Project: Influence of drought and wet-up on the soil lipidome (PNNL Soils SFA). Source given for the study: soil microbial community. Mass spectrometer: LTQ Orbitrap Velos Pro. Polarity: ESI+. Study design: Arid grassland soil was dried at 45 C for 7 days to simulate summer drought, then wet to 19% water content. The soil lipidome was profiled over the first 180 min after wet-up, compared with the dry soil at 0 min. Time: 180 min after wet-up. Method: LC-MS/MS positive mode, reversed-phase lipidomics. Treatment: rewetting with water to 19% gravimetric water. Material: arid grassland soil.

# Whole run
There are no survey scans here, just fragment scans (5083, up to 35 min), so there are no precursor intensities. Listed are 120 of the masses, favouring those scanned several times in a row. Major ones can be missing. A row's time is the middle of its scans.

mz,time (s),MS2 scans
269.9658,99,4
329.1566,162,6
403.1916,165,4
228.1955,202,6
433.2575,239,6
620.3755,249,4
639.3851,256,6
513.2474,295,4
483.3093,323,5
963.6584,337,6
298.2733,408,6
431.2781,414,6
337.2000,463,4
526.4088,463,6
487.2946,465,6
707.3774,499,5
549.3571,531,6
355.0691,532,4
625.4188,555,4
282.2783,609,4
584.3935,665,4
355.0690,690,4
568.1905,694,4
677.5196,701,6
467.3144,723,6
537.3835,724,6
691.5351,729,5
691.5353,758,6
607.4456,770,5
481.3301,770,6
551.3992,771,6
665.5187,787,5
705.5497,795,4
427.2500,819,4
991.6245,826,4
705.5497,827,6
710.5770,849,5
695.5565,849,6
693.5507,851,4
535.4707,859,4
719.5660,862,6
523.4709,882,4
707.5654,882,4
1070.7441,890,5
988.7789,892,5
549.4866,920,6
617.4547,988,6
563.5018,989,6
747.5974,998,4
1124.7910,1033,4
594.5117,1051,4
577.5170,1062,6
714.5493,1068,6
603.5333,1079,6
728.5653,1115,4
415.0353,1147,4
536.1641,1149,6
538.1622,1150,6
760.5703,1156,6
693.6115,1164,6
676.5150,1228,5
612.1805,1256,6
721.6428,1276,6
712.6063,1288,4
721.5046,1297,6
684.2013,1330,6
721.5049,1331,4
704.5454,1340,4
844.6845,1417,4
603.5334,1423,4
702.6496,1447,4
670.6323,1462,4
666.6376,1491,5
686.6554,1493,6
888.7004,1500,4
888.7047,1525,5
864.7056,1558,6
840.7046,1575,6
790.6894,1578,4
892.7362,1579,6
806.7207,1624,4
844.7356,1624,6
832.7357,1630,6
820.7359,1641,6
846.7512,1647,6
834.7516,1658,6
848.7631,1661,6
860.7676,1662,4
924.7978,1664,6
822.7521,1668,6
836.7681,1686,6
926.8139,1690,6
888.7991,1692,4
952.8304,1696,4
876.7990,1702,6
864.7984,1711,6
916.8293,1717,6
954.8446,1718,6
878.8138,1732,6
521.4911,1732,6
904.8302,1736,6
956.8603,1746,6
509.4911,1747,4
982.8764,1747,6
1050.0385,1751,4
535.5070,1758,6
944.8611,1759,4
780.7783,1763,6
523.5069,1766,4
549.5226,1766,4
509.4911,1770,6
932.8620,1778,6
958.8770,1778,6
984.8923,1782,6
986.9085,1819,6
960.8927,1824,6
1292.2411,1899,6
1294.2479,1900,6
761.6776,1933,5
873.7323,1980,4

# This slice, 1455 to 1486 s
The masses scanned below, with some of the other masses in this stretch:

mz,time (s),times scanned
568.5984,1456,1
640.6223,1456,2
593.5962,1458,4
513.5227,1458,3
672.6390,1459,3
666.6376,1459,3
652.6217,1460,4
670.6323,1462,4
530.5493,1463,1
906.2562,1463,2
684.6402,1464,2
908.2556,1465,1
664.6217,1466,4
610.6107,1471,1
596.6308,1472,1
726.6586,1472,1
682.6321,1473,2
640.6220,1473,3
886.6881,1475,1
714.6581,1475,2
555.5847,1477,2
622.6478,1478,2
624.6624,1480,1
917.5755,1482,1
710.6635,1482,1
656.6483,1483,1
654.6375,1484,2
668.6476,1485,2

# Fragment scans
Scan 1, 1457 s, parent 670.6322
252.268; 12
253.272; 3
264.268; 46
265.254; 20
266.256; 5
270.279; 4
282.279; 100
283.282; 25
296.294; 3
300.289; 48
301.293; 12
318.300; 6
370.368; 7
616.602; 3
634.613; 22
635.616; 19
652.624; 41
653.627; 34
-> C41H84NO5+; most likely C41H83NO5 as [M+H]+. No structure assigned. (p = 0.96).
Peak formulas, by exact mass:
  252.268 C17H34N+
  264.268 C18H34N+
  270.279 C17H36NO+
  282.279 C18H36NO+
  300.289 C18H38NO2+
  318.300 C18H40NO3+
  370.368 C23H48NO2+
  634.613 C41H80NO3+ (loss of 2 H2O)
  652.624 C41H82NO4+ (loss of H2O)

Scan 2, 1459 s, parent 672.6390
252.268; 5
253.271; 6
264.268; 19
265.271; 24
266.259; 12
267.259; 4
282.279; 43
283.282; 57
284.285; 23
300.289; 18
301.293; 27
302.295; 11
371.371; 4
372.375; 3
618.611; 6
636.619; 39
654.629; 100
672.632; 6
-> Ion formula C41H84NO5+; adduct and structure open. What was isolated is the M+2 isotope of that ion.

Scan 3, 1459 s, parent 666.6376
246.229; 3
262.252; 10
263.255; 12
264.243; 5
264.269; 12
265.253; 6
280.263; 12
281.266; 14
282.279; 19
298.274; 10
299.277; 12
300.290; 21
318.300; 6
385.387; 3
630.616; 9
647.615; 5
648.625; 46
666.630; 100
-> [M+H]+ of C42H83NO4. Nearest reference: Cer 42:1;O3; the fit is partial. Sum composition; the individual chains are not resolved.
Peak formulas, by exact mass:
  264.269 C18H34N+
  265.253 C18H33O+
  282.279 C18H36NO+
  300.290 C18H38NO2+
  318.300 C18H40NO3+
  630.616 C42H80NO2+ (loss of 2 H2O)
  648.625 C42H82NO3+ (loss of H2O)

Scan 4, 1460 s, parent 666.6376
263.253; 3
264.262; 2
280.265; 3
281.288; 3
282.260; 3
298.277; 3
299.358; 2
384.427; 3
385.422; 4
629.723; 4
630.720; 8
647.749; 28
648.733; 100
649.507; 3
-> Tentative composition C42H84NO4+. Much of the strong signal is not assigned to this ion.

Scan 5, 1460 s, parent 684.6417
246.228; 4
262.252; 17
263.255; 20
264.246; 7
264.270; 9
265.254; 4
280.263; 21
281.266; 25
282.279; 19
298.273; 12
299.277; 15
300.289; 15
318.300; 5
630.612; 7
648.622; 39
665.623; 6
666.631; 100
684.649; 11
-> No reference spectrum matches. No formula scored well. Neutral losses: H2O to 666.631, 2 H2O to 648.622.

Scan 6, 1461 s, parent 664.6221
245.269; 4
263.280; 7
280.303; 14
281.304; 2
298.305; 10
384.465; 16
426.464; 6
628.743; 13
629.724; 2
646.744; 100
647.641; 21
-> Ion formula C42H82NO4+; adduct and structure open. A better scan would help confirm this. Much of the strong signal is not assigned to this ion.

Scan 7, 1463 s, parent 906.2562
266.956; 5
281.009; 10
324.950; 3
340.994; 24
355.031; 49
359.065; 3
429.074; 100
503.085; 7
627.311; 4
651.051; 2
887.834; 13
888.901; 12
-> Reads as siloxane background ion. A better scan would help confirm this. (p = 0.93)

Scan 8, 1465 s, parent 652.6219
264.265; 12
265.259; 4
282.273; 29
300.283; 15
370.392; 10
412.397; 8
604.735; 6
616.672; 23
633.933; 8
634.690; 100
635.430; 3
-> Tentative composition C41H82NO4+. A better scan would help confirm this. Much of the strong signal is not assigned to this ion.

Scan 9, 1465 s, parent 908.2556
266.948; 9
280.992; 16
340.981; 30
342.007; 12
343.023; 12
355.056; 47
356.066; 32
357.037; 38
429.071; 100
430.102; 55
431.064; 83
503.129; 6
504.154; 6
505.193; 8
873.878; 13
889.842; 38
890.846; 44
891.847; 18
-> Reads as siloxane background ion. A better scan would help confirm this. (p = 0.93)

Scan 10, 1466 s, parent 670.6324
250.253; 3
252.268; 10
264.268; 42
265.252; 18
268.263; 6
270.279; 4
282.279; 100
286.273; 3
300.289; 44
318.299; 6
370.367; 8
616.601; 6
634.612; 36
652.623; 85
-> C41H84NO5+; most likely C41H83NO5 as [M+H]+. No structure assigned. (p = 1.00).
Peak formulas, by exact mass:
  252.268 C17H34N+
  264.268 C18H34N+
  265.252 C18H33O+
  268.263 C17H34NO+
  282.279 C18H36NO+
  300.289 C18H38NO2+
  318.299 C18H40NO3+
  370.367 C23H48NO2+
  616.601 C41H78NO2+ (loss of 3 H2O)
  634.612 C41H80NO3+ (loss of 2 H2O)
  652.623 C41H82NO4+ (loss of H2O)

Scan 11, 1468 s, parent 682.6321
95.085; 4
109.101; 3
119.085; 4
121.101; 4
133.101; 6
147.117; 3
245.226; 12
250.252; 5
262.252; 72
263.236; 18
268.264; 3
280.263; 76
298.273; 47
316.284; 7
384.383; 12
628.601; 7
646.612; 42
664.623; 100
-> C42H84NO5+; most likely C42H83NO5 as [M+H]+. No structure assigned. (p = 0.99).
Peak formulas, by exact mass:
  95.085 C7H11+
  119.085 C9H11+
  133.101 C10H13+
  245.226 C18H29+
  250.252 C17H32N+
  262.252 C18H32N+
  263.236 C18H31O+
  280.263 C18H34NO+
  298.273 C18H36NO2+
  316.284 C18H38NO3+
  384.383 C24H50NO2+
  628.601 C42H78NO2+ (loss of 3 H2O)
  646.612 C42H80NO3+ (loss of 2 H2O)
  664.623 C42H82NO4+ (loss of H2O)

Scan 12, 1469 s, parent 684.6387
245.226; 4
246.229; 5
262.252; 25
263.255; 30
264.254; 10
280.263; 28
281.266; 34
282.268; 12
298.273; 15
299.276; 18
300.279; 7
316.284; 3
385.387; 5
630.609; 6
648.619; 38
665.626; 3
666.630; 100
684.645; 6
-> Ion formula C42H84NO5+; adduct and structure open. What was isolated is the M+2 isotope of that ion.

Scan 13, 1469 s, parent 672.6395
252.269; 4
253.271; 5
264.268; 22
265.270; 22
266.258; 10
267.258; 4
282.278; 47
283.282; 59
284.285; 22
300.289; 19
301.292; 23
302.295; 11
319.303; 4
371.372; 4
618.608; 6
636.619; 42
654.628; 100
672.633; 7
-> Tentative composition C41H84NO5+. What was isolated is the M+2 isotope of that ion.

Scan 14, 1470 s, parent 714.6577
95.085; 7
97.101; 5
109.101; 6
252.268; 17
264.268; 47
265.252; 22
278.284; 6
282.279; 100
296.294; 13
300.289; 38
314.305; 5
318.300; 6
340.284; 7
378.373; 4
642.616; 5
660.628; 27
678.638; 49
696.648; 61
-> A weak lead: Cer 43:0;O5, C43H87NO6, [M+H]+. (p = 0.59).
Peak formulas, by exact mass:
  95.085 C7H11+
  97.101 C7H13+
  109.101 C8H13+
  252.268 C17H34N+
  264.268 C18H34N+
  265.252 C18H33O+
  278.284 C19H36N+
  282.279 C18H36NO+
  296.294 C19H38NO+
  300.289 C18H38NO2+
  314.305 C19H40NO2+
  318.300 C18H40NO3+
  340.284 C20H38NO3+
  378.373 C25H48NO+
  642.616 C43H80NO2+
  660.628 C43H82NO3+ (loss of 3 H2O)
  678.638 C43H84NO4+ (loss of 2 H2O)
  696.648 C43H86NO5+ (loss of H2O)

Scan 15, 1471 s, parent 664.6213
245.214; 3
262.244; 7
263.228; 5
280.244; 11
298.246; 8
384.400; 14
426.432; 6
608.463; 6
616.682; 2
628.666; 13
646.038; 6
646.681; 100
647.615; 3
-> Ion formula C42H82NO4+; adduct and structure open. A better scan would help confirm this. Much of the strong signal is not assigned to this ion.

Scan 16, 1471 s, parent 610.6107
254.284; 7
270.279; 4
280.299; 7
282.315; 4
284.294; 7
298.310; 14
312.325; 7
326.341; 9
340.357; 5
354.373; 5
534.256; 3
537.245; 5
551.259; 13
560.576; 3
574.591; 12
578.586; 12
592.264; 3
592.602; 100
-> C39H80NO3+; most likely C39H79NO3 as [M+H]+. No structure assigned. (p = 1.00).
Peak formulas, by exact mass:
  254.284 C17H36N+
  280.299 C19H38N+
  282.315 C19H40N+
  284.294 C18H38NO+
  298.310 C19H40NO+
  312.325 C20H42NO+
  326.341 C21H44NO+
  340.357 C22H46NO+
  354.373 C23H48NO+
  574.591 C39H76NO+ (loss of 2 H2O)
  578.586 C38H76NO2+ (loss of CH4O)
  592.602 C39H78NO2+ (loss of H2O)

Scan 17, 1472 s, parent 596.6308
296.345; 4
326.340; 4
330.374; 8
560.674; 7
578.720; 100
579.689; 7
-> Reads as inorganic or metal-containing ion. A better scan would help confirm this. (p = 0.78)

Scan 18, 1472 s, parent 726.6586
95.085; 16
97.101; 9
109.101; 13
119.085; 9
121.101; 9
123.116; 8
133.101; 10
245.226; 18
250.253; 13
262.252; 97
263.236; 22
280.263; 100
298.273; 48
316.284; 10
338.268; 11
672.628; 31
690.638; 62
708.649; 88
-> A weak lead: Cer 44:1;O5, C44H87NO6, [M+H]+. (p = 0.69).
Peak formulas, by exact mass:
  95.085 C7H11+
  97.101 C7H13+
  109.101 C8H13+
  119.085 C9H11+
  121.101 C9H13+
  123.116 C9H15+
  133.101 C10H13+
  245.226 C18H29+
  250.253 C17H32N+
  262.252 C18H32N+
  263.236 C18H31O+
  280.263 C18H34NO+
  298.273 C18H36NO2+
  316.284 C18H38NO3+
  338.268 C20H36NO3+
  672.628 C44H82NO3+ (loss of 3 H2O)
  690.638 C44H84NO4+ (loss of 2 H2O)
  708.649 C44H86NO5+ (loss of H2O)

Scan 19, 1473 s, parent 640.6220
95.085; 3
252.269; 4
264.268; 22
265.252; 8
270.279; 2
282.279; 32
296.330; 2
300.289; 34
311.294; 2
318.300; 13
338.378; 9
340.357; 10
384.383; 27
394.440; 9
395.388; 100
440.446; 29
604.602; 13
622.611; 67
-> C40H82NO4+; most likely C40H81NO4 as [M+H]+. No structure assigned. (p = 0.99).
Peak formulas, by exact mass:
  264.268 C18H34N+
  265.252 C18H33O+
  282.279 C18H36NO+
  300.289 C18H38NO2+
  318.300 C18H40NO3+
  338.378 C23H48N+
  340.357 C22H46NO+
  384.383 C24H50NO2+
  394.440 C27H56N+
  395.388 C26H51O2+
  440.446 C28H58NO2+
  604.602 C40H78NO2+ (loss of 2 H2O)
  622.611 C40H80NO3+ (loss of H2O)

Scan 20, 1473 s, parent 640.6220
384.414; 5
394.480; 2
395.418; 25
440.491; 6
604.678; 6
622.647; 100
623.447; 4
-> Ion formula C40H82NO4+; adduct and structure open. A better scan would help confirm this. Much of the strong signal is not assigned to this ion.

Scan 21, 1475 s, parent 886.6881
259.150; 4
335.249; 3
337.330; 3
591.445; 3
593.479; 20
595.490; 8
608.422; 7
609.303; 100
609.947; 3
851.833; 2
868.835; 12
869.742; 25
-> Tentative composition C57H92NO6+. A better scan would help confirm this. Much of the strong signal is not assigned to this ion.

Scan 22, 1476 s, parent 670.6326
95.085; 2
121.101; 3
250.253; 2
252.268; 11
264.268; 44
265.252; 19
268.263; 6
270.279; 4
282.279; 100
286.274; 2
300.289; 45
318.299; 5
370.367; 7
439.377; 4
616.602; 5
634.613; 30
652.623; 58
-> C41H84NO5+; most likely C41H83NO5 as [M+H]+. No structure assigned. (p = 1.00).
Peak formulas, by exact mass:
  252.268 C17H34N+
  264.268 C18H34N+
  265.252 C18H33O+
  268.263 C17H34NO+
  270.279 C17H36NO+
  282.279 C18H36NO+
  300.289 C18H38NO2+
  318.299 C18H40NO3+
  370.367 C23H48NO2+
  616.602 C41H78NO2+ (loss of 3 H2O)
  634.613 C41H80NO3+ (loss of 2 H2O)
  652.623 C41H82NO4+ (loss of H2O)

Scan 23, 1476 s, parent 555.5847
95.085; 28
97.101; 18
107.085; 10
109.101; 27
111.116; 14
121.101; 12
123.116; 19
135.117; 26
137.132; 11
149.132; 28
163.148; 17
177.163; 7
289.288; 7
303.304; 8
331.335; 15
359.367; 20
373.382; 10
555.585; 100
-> Ion formula C40H75+; adduct and structure open. (p = 0.93).
Peak formulas, by exact mass:
  95.085 C7H11+
  97.101 C7H13+
  107.085 C8H11+
  109.101 C8H13+
  111.116 C8H15+
  121.101 C9H13+
  123.116 C9H15+
  135.117 C10H15+
  137.132 C10H17+
  149.132 C11H17+
  163.148 C12H19+
  177.163 C13H21+
  289.288 C21H37+
  303.304 C22H39+
  331.335 C24H43+
  359.367 C26H47+
  373.382 C27H49+
  555.585 precursor

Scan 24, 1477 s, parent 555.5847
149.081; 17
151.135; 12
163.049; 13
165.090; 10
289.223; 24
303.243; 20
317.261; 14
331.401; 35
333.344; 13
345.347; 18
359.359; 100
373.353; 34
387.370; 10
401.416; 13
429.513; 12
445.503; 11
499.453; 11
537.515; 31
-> Ion formula C40H75+; adduct and structure open. A better scan would help confirm this. Much of the strong signal is not assigned to this ion.

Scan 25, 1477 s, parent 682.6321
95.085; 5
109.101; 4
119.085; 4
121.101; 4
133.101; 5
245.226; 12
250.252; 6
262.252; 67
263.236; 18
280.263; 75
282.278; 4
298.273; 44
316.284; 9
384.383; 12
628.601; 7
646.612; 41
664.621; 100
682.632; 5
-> C42H84NO5+; most likely C42H83NO5 as [M+H]+. No structure assigned. (p = 0.99).
Peak formulas, by exact mass:
  95.085 C7H11+
  109.101 C8H13+
  119.085 C9H11+
  133.101 C10H13+
  245.226 C18H29+
  250.252 C17H32N+
  262.252 C18H32N+
  263.236 C18H31O+
  280.263 C18H34NO+
  282.278 C18H36NO+
  298.273 C18H36NO2+
  316.284 C18H38NO3+
  384.383 C24H50NO2+
  628.601 C42H78NO2+ (loss of 3 H2O)
  646.612 C42H80NO3+ (loss of 2 H2O)
  664.621 C42H82NO4+ (loss of H2O)
  682.632 precursor

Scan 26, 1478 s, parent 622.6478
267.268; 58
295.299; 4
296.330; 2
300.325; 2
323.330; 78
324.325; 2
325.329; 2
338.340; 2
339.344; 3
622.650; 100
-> Tentative composition C41H84NO2+. (p = 0.86).
Peak formulas, by exact mass:
  267.268 C18H35O+
  295.299 C20H39O+
  323.330 C22H43O+
  622.650 precursor

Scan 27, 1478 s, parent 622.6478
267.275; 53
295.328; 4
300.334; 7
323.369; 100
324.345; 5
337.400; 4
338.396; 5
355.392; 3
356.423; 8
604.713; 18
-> Tentative composition C41H84NO2+. A better scan would help confirm this.

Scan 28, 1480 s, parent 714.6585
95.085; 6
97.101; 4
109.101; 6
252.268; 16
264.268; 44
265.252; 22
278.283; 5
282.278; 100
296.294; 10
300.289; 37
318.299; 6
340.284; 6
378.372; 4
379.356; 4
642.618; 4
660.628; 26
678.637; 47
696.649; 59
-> A weak lead: Cer 43:0;O5, C43H87NO6, [M+H]+. (p = 0.59).
Peak formulas, by exact mass:
  95.085 C7H11+
  97.101 C7H13+
  109.101 C8H13+
  252.268 C17H34N+
  264.268 C18H34N+
  265.252 C18H33O+
  278.283 C19H36N+
  282.278 C18H36NO+
  296.294 C19H38NO+
  300.289 C18H38NO2+
  318.299 C18H40NO3+
  340.284 C20H38NO3+
  378.372 C25H48NO+
  642.618 C43H80NO2+
  660.628 C43H82NO3+ (loss of 3 H2O)
  678.637 C43H84NO4+ (loss of 2 H2O)
  696.649 C43H86NO5+ (loss of H2O)

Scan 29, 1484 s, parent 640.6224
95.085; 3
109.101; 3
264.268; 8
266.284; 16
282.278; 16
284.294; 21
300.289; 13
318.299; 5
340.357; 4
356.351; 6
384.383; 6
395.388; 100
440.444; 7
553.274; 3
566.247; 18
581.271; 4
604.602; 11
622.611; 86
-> C40H82NO4+; most likely C40H81NO4 as [M+H]+. No structure assigned. (p = 0.96). Likely class: Sphingolipids.
Peak formulas, by exact mass:
  264.268 C18H34N+
  266.284 C18H36N+
  282.278 C18H36NO+
  284.294 C18H38NO+
  300.289 C18H38NO2+
  318.299 C18H40NO3+
  340.357 C22H46NO+
  356.351 C22H46NO2+
  384.383 C24H50NO2+
  395.388 C26H51O2+
  440.444 C28H58NO2+
  604.602 C40H78NO2+ (loss of 2 H2O)
  622.611 C40H80NO3+ (loss of H2O)

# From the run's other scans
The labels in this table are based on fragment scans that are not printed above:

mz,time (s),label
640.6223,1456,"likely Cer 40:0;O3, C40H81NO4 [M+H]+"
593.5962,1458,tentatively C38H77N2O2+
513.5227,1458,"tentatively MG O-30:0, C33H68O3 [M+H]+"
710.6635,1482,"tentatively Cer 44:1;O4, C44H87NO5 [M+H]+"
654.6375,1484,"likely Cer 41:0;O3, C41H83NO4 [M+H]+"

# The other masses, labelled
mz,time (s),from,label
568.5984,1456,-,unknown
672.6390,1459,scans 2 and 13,perhaps an isotope peak of C41H84NO5+
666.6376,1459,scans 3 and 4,"tentatively Cer 42:1;O3 or an isomer, C42H83NO4 [M+H]+"
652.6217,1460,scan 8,tentatively C41H82NO4+ (the spectrum may be mixed)
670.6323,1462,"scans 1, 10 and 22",probably C41H83NO5 [M+H]+
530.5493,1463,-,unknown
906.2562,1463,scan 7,probably a siloxane background ion
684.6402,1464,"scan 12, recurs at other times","perhaps an isotope peak of C42H84NO5+ (perhaps background, or a peak's tail)"
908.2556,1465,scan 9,probably a siloxane background ion
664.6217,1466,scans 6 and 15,probably C42H82NO4+ (the spectrum may be mixed)
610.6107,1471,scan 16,probably C39H79NO3 [M+H]+
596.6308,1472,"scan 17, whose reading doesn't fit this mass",unknown
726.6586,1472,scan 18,"tentatively Cer 44:1;O5, C44H87NO6 [M+H]+"
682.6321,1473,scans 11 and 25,probably C42H83NO5 [M+H]+
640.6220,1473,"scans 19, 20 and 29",probably C40H81NO4 [M+H]+
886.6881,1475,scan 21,tentatively C57H92NO6+ (the spectrum may be mixed)
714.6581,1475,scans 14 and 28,"tentatively Cer 43:0;O5, C43H87NO6 [M+H]+"
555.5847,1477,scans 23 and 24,C40H75+
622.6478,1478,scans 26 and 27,tentatively C41H84NO2+
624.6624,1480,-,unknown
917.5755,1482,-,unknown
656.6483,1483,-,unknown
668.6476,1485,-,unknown